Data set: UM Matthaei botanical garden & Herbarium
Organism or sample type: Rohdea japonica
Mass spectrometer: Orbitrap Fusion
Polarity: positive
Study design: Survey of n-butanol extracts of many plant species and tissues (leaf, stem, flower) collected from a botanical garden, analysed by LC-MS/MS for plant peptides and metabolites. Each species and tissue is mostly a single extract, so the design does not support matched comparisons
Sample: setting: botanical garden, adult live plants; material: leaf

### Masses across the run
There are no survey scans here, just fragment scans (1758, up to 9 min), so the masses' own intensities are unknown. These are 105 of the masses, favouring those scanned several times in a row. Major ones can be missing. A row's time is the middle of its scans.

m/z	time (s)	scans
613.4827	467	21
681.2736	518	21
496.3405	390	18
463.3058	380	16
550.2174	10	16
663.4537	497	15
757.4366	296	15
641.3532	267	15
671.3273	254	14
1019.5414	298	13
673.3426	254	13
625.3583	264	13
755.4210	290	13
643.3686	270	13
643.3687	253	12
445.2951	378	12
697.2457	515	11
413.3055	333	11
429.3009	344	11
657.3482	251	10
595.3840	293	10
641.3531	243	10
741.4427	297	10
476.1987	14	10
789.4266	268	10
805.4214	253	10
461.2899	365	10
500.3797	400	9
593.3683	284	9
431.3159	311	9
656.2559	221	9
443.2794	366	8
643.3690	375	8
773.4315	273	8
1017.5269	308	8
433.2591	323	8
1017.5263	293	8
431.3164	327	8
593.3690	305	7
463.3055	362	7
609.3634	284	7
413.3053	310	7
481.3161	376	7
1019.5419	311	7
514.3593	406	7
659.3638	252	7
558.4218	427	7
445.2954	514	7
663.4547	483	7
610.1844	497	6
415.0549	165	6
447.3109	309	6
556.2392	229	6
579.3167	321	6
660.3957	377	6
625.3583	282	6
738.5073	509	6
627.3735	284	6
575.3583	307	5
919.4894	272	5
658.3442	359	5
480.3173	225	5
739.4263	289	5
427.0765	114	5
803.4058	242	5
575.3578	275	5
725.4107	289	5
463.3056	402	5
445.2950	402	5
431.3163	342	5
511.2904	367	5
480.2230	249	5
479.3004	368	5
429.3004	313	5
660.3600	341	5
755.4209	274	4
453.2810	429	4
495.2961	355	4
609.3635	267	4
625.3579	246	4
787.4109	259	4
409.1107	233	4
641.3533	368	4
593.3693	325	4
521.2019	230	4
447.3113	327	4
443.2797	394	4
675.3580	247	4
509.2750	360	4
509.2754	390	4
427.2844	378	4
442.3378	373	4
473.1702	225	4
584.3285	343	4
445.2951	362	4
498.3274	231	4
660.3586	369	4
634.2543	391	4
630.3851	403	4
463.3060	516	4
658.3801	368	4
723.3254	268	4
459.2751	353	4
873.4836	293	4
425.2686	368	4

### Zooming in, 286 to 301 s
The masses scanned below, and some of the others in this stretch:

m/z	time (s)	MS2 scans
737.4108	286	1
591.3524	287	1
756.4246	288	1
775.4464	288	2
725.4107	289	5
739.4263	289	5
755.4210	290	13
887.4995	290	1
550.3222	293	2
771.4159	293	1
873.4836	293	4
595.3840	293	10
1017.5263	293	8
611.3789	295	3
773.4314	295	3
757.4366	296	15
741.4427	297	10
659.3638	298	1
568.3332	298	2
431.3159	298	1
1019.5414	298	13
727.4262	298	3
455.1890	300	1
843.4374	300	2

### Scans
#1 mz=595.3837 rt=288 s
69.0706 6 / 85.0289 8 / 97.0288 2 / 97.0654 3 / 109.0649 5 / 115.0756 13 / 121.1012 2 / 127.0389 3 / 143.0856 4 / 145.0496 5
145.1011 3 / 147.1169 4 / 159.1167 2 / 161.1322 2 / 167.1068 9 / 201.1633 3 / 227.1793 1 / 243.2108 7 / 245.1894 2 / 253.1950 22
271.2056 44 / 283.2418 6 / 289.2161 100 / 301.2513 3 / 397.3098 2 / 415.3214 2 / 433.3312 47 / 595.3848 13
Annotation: C33H55O9+; most likely C33H54O9 as [M+H]+. No structure assigned. (p = 0.90). Class: Steroids and steroid derivatives.
Peak formulas, by exact mass:
595.3848 C33H55O9+ (precursor)
433.3312 C27H45O4+
289.2161 C19H29O2+
283.2418 C21H31+
271.2056 C19H27O+
253.1950 C19H25+
243.2108 C18H27+
167.1068 C10H15O2+
147.1169 C11H15+
145.0496 C6H9O4+
143.0856 C11H11+
115.0756 C6H11O2+
109.0649 C7H9O+
85.0289 C4H5O2+
69.0706 C5H9+

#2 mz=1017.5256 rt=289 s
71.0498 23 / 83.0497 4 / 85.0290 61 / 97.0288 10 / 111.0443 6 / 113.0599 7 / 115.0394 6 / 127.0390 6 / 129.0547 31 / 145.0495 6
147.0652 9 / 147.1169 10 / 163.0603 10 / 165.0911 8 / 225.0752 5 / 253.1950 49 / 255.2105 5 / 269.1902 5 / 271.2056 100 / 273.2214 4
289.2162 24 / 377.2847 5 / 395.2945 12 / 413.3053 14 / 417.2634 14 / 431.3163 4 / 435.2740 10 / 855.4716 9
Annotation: Composition C50H81O21+; not identified further. (p = 1.00). Class: Steroids and steroid derivatives.
Peak formulas, by exact mass:
855.4716 C44H71O16+
435.2740 C25H39O6+
431.3163 C27H43O4+
417.2634 C25H37O5+
413.3053 C27H41O3+
395.2945 C27H39O2+
377.2847 C27H37O+
289.2162 C19H29O2+
273.2214 C19H29O+
271.2056 C19H27O+
269.1902 C19H25O+
255.2105 C19H27+
253.1950 C19H25+
225.0752 C11H13O5+
165.0911 C10H13O2+
163.0603 C6H11O5+
147.1169 C11H15+
147.0652 C6H11O4+
145.0495 C6H9O4+
129.0547 C6H9O3+
127.0390 C6H7O3+
115.0394 C5H7O3+
113.0599 C6H9O2+
111.0443 C6H7O2+
97.0288 C5H5O2+
85.0290 C4H5O2+
83.0497 C5H7O+
71.0498 C4H7O+

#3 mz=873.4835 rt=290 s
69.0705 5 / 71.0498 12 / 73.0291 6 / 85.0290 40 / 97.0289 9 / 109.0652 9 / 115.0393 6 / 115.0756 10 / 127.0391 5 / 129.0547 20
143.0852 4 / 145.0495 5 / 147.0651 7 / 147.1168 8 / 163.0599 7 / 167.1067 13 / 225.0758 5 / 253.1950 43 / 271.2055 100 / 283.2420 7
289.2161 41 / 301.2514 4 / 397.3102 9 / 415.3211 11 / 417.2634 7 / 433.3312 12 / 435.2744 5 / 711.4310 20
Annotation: C44H73O17+; most likely C44H72O17 as [M+H]+. No structure assigned. (p = 0.85). Class: Steroids and steroid derivatives.
Peak formulas, by exact mass:
711.4310 C38H63O12+
435.2744 C25H39O6+
433.3312 C27H45O4+
417.2634 C25H37O5+
415.3211 C27H43O3+
397.3102 C27H41O2+
289.2161 C19H29O2+
283.2420 C21H31+
271.2055 C19H27O+
253.1950 C19H25+
225.0758 C11H13O5+
167.1067 C10H15O2+
163.0599 C6H11O5+
147.1168 C11H15+
147.0651 C6H11O4+
145.0495 C6H9O4+
129.0547 C6H9O3+
127.0391 C6H7O3+
115.0756 C6H11O2+
115.0393 C5H7O3+
109.0652 C7H9O+
97.0289 C5H5O2+
85.0290 C4H5O2+
73.0291 C3H5O2+
71.0498 C4H7O+
69.0705 C5H9+

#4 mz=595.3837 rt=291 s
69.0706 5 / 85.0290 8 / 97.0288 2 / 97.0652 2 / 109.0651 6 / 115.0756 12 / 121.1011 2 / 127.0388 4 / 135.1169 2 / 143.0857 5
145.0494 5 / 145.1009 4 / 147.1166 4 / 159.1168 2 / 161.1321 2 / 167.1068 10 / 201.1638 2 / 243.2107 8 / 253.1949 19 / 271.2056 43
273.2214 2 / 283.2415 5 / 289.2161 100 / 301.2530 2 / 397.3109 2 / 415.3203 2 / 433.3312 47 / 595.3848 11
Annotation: C33H55O9+; most likely C33H54O9 as [M+H]+. No structure assigned. (p = 0.90). Class: Steroids and steroid derivatives.
Peak formulas, by exact mass:
595.3848 C33H55O9+ (precursor)
433.3312 C27H45O4+
289.2161 C19H29O2+
283.2415 C21H31+
271.2056 C19H27O+
253.1949 C19H25+
243.2107 C18H27+
167.1068 C10H15O2+
147.1166 C11H15+
145.0494 C6H9O4+
143.0857 C11H11+
115.0756 C6H11O2+
109.0651 C7H9O+
85.0290 C4H5O2+
69.0706 C5H9+

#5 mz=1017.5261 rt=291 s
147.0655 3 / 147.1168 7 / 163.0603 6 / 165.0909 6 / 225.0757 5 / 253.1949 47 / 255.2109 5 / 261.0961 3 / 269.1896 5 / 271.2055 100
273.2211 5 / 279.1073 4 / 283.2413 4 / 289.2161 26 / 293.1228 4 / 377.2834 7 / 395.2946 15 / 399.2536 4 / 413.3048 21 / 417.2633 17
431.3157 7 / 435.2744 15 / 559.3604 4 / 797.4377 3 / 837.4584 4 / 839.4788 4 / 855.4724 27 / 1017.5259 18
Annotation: C50H81O21+; most likely C50H80O21 as [M+H]+. No structure assigned. (p = 0.71). Class: Steroids and steroid derivatives.
Peak formulas, by exact mass:
1017.5259 C50H81O21+ (precursor)
855.4724 C44H71O16+
839.4788 C44H71O15+
435.2744 C25H39O6+
431.3157 C27H43O4+
417.2633 C25H37O5+
413.3048 C27H41O3+
395.2946 C27H39O2+
377.2834 C27H37O+
289.2161 C19H29O2+
283.2413 C21H31+
279.1073 C11H19O8+
273.2211 C19H29O+
271.2055 C19H27O+
269.1896 C19H25O+
255.2109 C19H27+
253.1949 C19H25+
225.0757 C11H13O5+
165.0909 C10H13O2+
163.0603 C6H11O5+
147.1168 C11H15+

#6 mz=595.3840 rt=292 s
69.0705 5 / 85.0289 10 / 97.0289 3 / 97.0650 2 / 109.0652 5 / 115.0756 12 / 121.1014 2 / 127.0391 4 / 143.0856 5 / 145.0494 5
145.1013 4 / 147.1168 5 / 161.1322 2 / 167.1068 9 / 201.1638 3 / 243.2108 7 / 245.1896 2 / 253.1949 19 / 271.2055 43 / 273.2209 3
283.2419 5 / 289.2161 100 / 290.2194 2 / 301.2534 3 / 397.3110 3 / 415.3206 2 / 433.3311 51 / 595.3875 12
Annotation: C33H55O9+; most likely C33H54O9 as [M+H]+. No structure assigned. (p = 0.90). Class: Steroids and steroid derivatives.
Peak formulas, by exact mass:
595.3875 C33H55O9+ (precursor)
433.3311 C27H45O4+
289.2161 C19H29O2+
283.2419 C21H31+
271.2055 C19H27O+
253.1949 C19H25+
243.2108 C18H27+
167.1068 C10H15O2+
147.1168 C11H15+
145.0494 C6H9O4+
143.0856 C11H11+
115.0756 C6H11O2+
109.0652 C7H9O+
85.0289 C4H5O2+
69.0705 C5H9+

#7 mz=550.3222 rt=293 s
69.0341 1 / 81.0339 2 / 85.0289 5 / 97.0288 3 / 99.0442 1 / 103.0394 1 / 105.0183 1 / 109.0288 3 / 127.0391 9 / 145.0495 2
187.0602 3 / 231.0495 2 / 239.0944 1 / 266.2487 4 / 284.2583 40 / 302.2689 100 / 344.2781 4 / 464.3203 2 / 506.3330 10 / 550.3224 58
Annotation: C26H48NO11+; most likely C26H47NO11 as [M+H]+. No structure assigned. (p = 0.86).
Peak formulas, by exact mass:
550.3224 C26H48NO11+ (precursor)
506.3330 C25H48NO9+ (CO2 lost)
302.2689 C17H36NO3+
284.2583 C17H34NO2+
127.0391 C6H7O3+
85.0289 C4H5O2+

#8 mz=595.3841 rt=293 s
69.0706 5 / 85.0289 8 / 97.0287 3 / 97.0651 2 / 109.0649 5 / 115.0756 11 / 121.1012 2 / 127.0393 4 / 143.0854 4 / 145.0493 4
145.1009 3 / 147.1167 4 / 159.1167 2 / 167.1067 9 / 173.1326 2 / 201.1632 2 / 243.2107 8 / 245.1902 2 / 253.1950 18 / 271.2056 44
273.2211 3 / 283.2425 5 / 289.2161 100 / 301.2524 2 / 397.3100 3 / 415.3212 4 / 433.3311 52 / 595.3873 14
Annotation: C33H55O9+; most likely C33H54O9 as [M+H]+. No structure assigned. (p = 0.90). Class: Steroids and steroid derivatives.
Peak formulas, by exact mass:
595.3873 C33H55O9+ (precursor)
433.3311 C27H45O4+
289.2161 C19H29O2+
283.2425 C21H31+
271.2056 C19H27O+
253.1950 C19H25+
243.2107 C18H27+
167.1067 C10H15O2+
145.0493 C6H9O4+
115.0756 C6H11O2+
109.0649 C7H9O+
85.0289 C4H5O2+
69.0706 C5H9+

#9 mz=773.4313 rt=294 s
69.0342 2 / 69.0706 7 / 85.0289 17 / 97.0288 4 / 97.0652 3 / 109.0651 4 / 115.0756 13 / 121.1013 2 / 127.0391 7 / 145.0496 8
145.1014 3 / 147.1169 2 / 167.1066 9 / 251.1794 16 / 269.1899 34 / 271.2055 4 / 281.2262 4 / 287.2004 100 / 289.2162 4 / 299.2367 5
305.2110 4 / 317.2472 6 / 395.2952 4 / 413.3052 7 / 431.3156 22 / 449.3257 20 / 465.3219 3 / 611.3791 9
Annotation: C39H65O15+; most likely C39H64O15 as [M+H]+. No structure assigned. (p = 0.96). Class: Steroids and steroid derivatives.
Candidates for C39H64O15 [M+H]+, with the chance of each:
18% CC(CCC1(O)OC2CC3C4CC(=O)C5CC(OC6OC(CO)C(O)C(O)C6O)CCC5(C)C4CCC3(C)C2C1C)COC1OC(CO)C(O)C(O)C1O
82% none of these
Peak formulas, by exact mass:
611.3791 C33H55O10+
449.3257 C27H45O5+
431.3156 C27H43O4+
413.3052 C27H41O3+
317.2472 C21H33O2+
299.2367 C21H31O+
289.2162 C19H29O2+
287.2004 C19H27O2+
269.1899 C19H25O+
251.1794 C19H23+
167.1066 C10H15O2+
145.0496 C6H9O4+
127.0391 C6H7O3+
115.0756 C6H11O2+
109.0651 C7H9O+
97.0288 C5H5O2+
85.0289 C4H5O2+
69.0706 C5H9+

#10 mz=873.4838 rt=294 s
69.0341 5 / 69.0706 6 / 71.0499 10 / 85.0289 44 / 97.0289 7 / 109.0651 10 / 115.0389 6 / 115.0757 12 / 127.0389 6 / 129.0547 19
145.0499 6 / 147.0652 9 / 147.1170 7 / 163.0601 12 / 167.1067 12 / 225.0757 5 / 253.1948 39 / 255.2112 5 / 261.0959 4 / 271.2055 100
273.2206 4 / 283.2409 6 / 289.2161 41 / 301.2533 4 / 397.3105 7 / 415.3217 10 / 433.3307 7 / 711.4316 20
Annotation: C44H73O17+; most likely C44H72O17 as [M+H]+. No structure assigned. (p = 0.85). Class: Steroids and steroid derivatives.
Peak formulas, by exact mass:
711.4316 C38H63O12+
433.3307 C27H45O4+
415.3217 C27H43O3+
397.3105 C27H41O2+
301.2533 C21H33O+
289.2161 C19H29O2+
271.2055 C19H27O+
255.2112 C19H27+
253.1948 C19H25+
225.0757 C11H13O5+
167.1067 C10H15O2+
163.0601 C6H11O5+
147.1170 C11H15+
147.0652 C6H11O4+
145.0499 C6H9O4+
129.0547 C6H9O3+
127.0389 C6H7O3+
115.0757 C6H11O2+
115.0389 C5H7O3+
109.0651 C7H9O+
97.0289 C5H5O2+
85.0289 C4H5O2+
71.0499 C4H7O+
69.0706 C5H9+
69.0341 C4H5O+

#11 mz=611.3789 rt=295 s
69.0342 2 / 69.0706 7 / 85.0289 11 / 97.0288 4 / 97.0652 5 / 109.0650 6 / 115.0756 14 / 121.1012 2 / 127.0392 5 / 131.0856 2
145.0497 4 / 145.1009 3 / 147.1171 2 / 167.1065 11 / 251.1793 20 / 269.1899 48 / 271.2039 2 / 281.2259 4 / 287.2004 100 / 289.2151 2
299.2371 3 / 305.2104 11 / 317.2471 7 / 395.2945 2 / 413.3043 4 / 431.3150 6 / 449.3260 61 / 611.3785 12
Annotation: C33H55O10+; most likely C33H54O10 as [M+H]+. No structure assigned. (p = 0.87). Class: Steroids and steroid derivatives.
Peak formulas, by exact mass:
611.3785 C33H55O10+ (precursor)
449.3260 C27H45O5+
431.3150 C27H43O4+
317.2471 C21H33O2+
305.2104 C19H29O3+
287.2004 C19H27O2+
269.1899 C19H25O+
251.1793 C19H23+
167.1065 C10H15O2+
127.0392 C6H7O3+
115.0756 C6H11O2+
109.0650 C7H9O+
97.0652 C6H9O+
85.0289 C4H5O2+
69.0706 C5H9+

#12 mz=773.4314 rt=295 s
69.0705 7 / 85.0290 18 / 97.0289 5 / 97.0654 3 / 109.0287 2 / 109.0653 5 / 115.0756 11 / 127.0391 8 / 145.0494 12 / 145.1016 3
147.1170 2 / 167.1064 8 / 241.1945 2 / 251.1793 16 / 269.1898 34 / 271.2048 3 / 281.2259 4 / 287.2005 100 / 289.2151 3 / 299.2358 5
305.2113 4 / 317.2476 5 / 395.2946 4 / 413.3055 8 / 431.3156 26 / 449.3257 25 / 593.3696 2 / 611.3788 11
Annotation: C39H65O15+; most likely C39H64O15 as [M+H]+. No structure assigned. (p = 0.96). Class: Steroids and steroid derivatives.
Candidates for C39H64O15 [M+H]+, with the chance of each:
18% CC(CCC1(O)OC2CC3C4CC(=O)C5CC(OC6OC(CO)C(O)C(O)C6O)CCC5(C)C4CCC3(C)C2C1C)COC1OC(CO)C(O)C(O)C1O
82% none of these
Peak formulas, by exact mass:
611.3788 C33H55O10+
449.3257 C27H45O5+
431.3156 C27H43O4+
413.3055 C27H41O3+
317.2476 C21H33O2+
305.2113 C19H29O3+
287.2005 C19H27O2+
269.1898 C19H25O+
251.1793 C19H23+
167.1064 C10H15O2+
145.0494 C6H9O4+
127.0391 C6H7O3+
115.0756 C6H11O2+
109.0653 C7H9O+
97.0289 C5H5O2+
85.0290 C4H5O2+
69.0705 C5H9+

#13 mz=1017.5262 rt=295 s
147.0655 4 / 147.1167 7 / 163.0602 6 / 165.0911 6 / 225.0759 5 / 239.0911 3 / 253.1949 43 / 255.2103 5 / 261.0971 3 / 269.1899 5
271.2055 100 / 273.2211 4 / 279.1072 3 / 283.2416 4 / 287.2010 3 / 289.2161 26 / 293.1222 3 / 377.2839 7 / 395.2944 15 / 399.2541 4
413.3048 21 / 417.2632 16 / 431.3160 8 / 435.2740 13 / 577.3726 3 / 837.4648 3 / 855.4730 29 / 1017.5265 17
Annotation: C50H81O21+; most likely C50H80O21 as [M+H]+. No structure assigned. (p = 0.71). Class: Steroids and steroid derivatives.
Peak formulas, by exact mass:
1017.5265 C50H81O21+ (precursor)
855.4730 C44H71O16+
435.2740 C25H39O6+
431.3160 C27H43O4+
417.2632 C25H37O5+
413.3048 C27H41O3+
399.2541 C25H35O4+
395.2944 C27H39O2+
377.2839 C27H37O+
289.2161 C19H29O2+
283.2416 C21H31+
273.2211 C19H29O+
271.2055 C19H27O+
269.1899 C19H25O+
255.2103 C19H27+
253.1949 C19H25+
225.0759 C11H13O5+
165.0911 C10H13O2+
163.0602 C6H11O5+
147.1167 C11H15+

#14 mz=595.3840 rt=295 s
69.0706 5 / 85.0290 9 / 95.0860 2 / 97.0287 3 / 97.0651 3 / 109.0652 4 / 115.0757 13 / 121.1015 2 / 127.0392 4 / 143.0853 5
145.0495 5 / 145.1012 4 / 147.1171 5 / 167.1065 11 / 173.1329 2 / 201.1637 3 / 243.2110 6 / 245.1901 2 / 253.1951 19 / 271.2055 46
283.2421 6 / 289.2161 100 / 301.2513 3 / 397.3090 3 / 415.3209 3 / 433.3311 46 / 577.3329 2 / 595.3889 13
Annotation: C33H55O9+; most likely C33H54O9 as [M+H]+. No structure assigned. (p = 0.90). Class: Steroids and steroid derivatives.
Peak formulas, by exact mass:
595.3889 C33H55O9+ (precursor)
433.3311 C27H45O4+
289.2161 C19H29O2+
283.2421 C21H31+
271.2055 C19H27O+
253.1951 C19H25+
243.2110 C18H27+
167.1065 C10H15O2+
147.1171 C11H15+
145.0495 C6H9O4+
143.0853 C11H11+
127.0392 C6H7O3+
115.0757 C6H11O2+
109.0652 C7H9O+
85.0290 C4H5O2+
69.0706 C5H9+

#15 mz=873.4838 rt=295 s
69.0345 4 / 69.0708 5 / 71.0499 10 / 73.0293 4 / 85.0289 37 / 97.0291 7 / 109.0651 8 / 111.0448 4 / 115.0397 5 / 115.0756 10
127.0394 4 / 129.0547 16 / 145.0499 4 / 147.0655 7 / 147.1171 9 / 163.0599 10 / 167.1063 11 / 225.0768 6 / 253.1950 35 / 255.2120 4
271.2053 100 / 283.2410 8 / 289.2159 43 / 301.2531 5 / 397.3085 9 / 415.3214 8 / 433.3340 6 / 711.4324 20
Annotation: C44H73O17+; most likely C44H72O17 as [M+H]+. No structure assigned. (p = 0.85).
Peak formulas, by exact mass:
711.4324 C38H63O12+
415.3214 C27H43O3+
301.2531 C21H33O+
289.2159 C19H29O2+
271.2053 C19H27O+
253.1950 C19H25+
225.0768 C11H13O5+
167.1063 C10H15O2+
163.0599 C6H11O5+
147.1171 C11H15+
147.0655 C6H11O4+
129.0547 C6H9O3+
115.0756 C6H11O2+
115.0397 C5H7O3+
109.0651 C7H9O+
97.0291 C5H5O2+
85.0289 C4H5O2+
73.0293 C3H5O2+
71.0499 C4H7O+
69.0708 C5H9+
69.0345 C4H5O+

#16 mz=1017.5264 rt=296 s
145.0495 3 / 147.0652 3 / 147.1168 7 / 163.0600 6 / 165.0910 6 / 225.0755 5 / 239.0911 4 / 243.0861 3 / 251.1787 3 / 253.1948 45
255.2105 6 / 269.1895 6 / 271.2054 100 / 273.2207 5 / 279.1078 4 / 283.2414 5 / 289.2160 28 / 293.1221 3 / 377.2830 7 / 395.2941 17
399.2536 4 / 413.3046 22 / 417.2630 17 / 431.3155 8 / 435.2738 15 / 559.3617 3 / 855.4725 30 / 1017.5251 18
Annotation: C50H81O21+; most likely C50H80O21 as [M+H]+. No structure assigned. (p = 0.71). Class: Steroids and steroid derivatives.
Peak formulas, by exact mass:
1017.5251 C50H81O21+ (precursor)
855.4725 C44H71O16+
435.2738 C25H39O6+
431.3155 C27H43O4+
417.2630 C25H37O5+
413.3046 C27H41O3+
395.2941 C27H39O2+
377.2830 C27H37O+
289.2160 C19H29O2+
283.2414 C21H31+
273.2207 C19H29O+
271.2054 C19H27O+
269.1895 C19H25O+
255.2105 C19H27+
253.1948 C19H25+
239.0911 C12H15O5+
225.0755 C11H13O5+
165.0910 C10H13O2+
163.0600 C6H11O5+
147.1168 C11H15+

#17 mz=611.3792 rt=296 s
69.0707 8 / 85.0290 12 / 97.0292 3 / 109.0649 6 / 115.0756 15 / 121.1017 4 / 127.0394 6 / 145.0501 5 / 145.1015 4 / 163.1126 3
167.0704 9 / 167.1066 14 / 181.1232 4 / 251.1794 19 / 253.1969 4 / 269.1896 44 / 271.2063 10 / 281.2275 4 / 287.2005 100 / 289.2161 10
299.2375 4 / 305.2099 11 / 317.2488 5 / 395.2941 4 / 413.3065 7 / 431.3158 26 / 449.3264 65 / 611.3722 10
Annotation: C33H55O10+; most likely C33H54O10 as [M+H]+. No structure assigned. (p = 0.86). Class: Steroids and steroid derivatives.
Peak formulas, by exact mass:
611.3722 C33H55O10+ (precursor)
449.3264 C27H45O5+
431.3158 C27H43O4+
289.2161 C19H29O2+
287.2005 C19H27O2+
281.2275 C21H29+
271.2063 C19H27O+
269.1896 C19H25O+
251.1794 C19H23+
167.1066 C10H15O2+
167.0704 C9H11O3+
145.1015 C11H13+
145.0501 C6H9O4+
127.0394 C6H7O3+
115.0756 C6H11O2+
109.0649 C7H9O+
85.0290 C4H5O2+
69.0707 C5H9+

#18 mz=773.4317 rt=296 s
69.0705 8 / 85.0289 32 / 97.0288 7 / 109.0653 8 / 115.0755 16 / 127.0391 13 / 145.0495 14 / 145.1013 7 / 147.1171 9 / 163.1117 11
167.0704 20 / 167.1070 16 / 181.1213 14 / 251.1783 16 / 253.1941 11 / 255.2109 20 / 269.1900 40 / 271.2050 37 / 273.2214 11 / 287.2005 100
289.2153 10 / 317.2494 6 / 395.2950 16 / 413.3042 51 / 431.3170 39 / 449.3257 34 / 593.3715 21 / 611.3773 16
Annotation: C39H65O15+; most likely C39H64O15 as [M+H]+. No structure assigned. (p = 0.95). Class: Steroids and steroid derivatives.
Candidates for C39H64O15 [M+H]+, with the chance of each:
18% CC(CCC1(O)OC2CC3C4CC(=O)C5CC(OC6OC(CO)C(O)C(O)C6O)CCC5(C)C4CCC3(C)C2C1C)COC1OC(CO)C(O)C(O)C1O
82% none of these
Peak formulas, by exact mass:
449.3257 C27H45O5+
431.3170 C27H43O4+
413.3042 C27H41O3+
395.2950 C27H39O2+
287.2005 C19H27O2+
273.2214 C19H29O+
271.2050 C19H27O+
269.1900 C19H25O+
255.2109 C19H27+
167.1070 C10H15O2+
167.0704 C9H11O3+
163.1117 C11H15O+
147.1171 C11H15+
145.1013 C11H13+
145.0495 C6H9O4+
127.0391 C6H7O3+
115.0755 C6H11O2+
109.0653 C7H9O+
97.0288 C5H5O2+
85.0289 C4H5O2+
69.0705 C5H9+

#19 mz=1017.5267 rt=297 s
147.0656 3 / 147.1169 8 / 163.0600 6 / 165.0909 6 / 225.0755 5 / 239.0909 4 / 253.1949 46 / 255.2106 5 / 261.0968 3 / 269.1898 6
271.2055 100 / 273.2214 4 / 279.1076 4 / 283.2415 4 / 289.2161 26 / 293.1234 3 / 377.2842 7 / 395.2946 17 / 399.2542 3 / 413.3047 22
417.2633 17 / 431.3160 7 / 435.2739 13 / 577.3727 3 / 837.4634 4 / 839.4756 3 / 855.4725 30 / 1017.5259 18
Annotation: C50H81O21+; most likely C50H80O21 as [M+H]+. No structure assigned. (p = 0.71).
Peak formulas, by exact mass:
1017.5259 C50H81O21+ (precursor)
855.4725 C44H71O16+
435.2739 C25H39O6+
431.3160 C27H43O4+
417.2633 C25H37O5+
413.3047 C27H41O3+
395.2946 C27H39O2+
377.2842 C27H37O+
289.2161 C19H29O2+
283.2415 C21H31+
273.2214 C19H29O+
271.2055 C19H27O+
269.1898 C19H25O+
255.2106 C19H27+
253.1949 C19H25+
225.0755 C11H13O5+
165.0909 C10H13O2+
163.0600 C6H11O5+
147.1169 C11H15+

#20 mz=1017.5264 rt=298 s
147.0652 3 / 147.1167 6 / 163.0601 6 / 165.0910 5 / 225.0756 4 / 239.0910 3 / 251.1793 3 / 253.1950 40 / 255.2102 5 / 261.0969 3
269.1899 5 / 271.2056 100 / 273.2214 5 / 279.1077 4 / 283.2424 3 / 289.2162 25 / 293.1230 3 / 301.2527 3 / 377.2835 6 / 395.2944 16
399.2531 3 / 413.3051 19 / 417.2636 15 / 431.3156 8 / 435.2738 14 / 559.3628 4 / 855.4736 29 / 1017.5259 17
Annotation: C50H81O21+; most likely C50H80O21 as [M+H]+. No structure assigned. (p = 0.71). Class: Steroids and steroid derivatives.
Peak formulas, by exact mass:
1017.5259 C50H81O21+ (precursor)
855.4736 C44H71O16+
435.2738 C25H39O6+
431.3156 C27H43O4+
417.2636 C25H37O5+
413.3051 C27H41O3+
395.2944 C27H39O2+
377.2835 C27H37O+
289.2162 C19H29O2+
273.2214 C19H29O+
271.2056 C19H27O+
269.1899 C19H25O+
255.2102 C19H27+
253.1950 C19H25+
225.0756 C11H13O5+
165.0910 C10H13O2+
163.0601 C6H11O5+
147.1167 C11H15+

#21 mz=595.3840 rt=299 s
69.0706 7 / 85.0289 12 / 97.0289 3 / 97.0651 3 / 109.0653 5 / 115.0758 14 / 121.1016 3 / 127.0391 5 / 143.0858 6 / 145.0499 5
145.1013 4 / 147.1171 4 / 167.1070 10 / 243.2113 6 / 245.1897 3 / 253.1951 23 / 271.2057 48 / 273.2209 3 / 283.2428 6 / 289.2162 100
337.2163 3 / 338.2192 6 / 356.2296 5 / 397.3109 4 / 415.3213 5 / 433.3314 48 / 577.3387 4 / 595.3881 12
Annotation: C33H55O9+; most likely C33H54O9 as [M+H]+. No structure assigned. (p = 0.89). Class: Steroids and steroid derivatives.
Peak formulas, by exact mass:
595.3881 C33H55O9+ (precursor)
433.3314 C27H45O4+
415.3213 C27H43O3+
397.3109 C27H41O2+
289.2162 C19H29O2+
283.2428 C21H31+
271.2057 C19H27O+
253.1951 C19H25+
243.2113 C18H27+
167.1070 C10H15O2+
147.1171 C11H15+
145.0499 C6H9O4+
143.0858 C11H11+
127.0391 C6H7O3+
115.0758 C6H11O2+
109.0653 C7H9O+
85.0289 C4H5O2+
69.0706 C5H9+

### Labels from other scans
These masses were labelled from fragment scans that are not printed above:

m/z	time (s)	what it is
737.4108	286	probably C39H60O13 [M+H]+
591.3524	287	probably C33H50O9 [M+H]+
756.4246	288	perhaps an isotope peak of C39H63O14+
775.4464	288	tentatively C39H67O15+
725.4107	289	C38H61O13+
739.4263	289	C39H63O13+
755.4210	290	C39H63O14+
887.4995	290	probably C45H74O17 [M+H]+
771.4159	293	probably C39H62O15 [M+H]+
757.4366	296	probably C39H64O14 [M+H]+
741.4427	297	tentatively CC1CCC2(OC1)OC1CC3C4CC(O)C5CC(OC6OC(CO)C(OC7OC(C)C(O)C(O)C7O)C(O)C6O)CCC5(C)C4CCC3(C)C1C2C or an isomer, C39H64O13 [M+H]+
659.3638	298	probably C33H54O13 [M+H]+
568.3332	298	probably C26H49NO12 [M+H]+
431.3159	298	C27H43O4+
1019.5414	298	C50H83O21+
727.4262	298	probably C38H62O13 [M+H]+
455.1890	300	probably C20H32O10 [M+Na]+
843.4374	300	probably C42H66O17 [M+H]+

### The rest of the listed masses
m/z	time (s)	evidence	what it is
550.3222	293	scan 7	probably C26H47NO11 [M+H]+
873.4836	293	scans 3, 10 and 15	probably C44H72O17 [M+H]+
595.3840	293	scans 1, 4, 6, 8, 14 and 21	probably C33H54O9 [M+H]+
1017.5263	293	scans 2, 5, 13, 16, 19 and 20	probably C50H80O21 [M+H]+
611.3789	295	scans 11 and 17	probably C33H54O10 [M+H]+
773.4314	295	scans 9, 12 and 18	probably C39H64O15 [M+H]+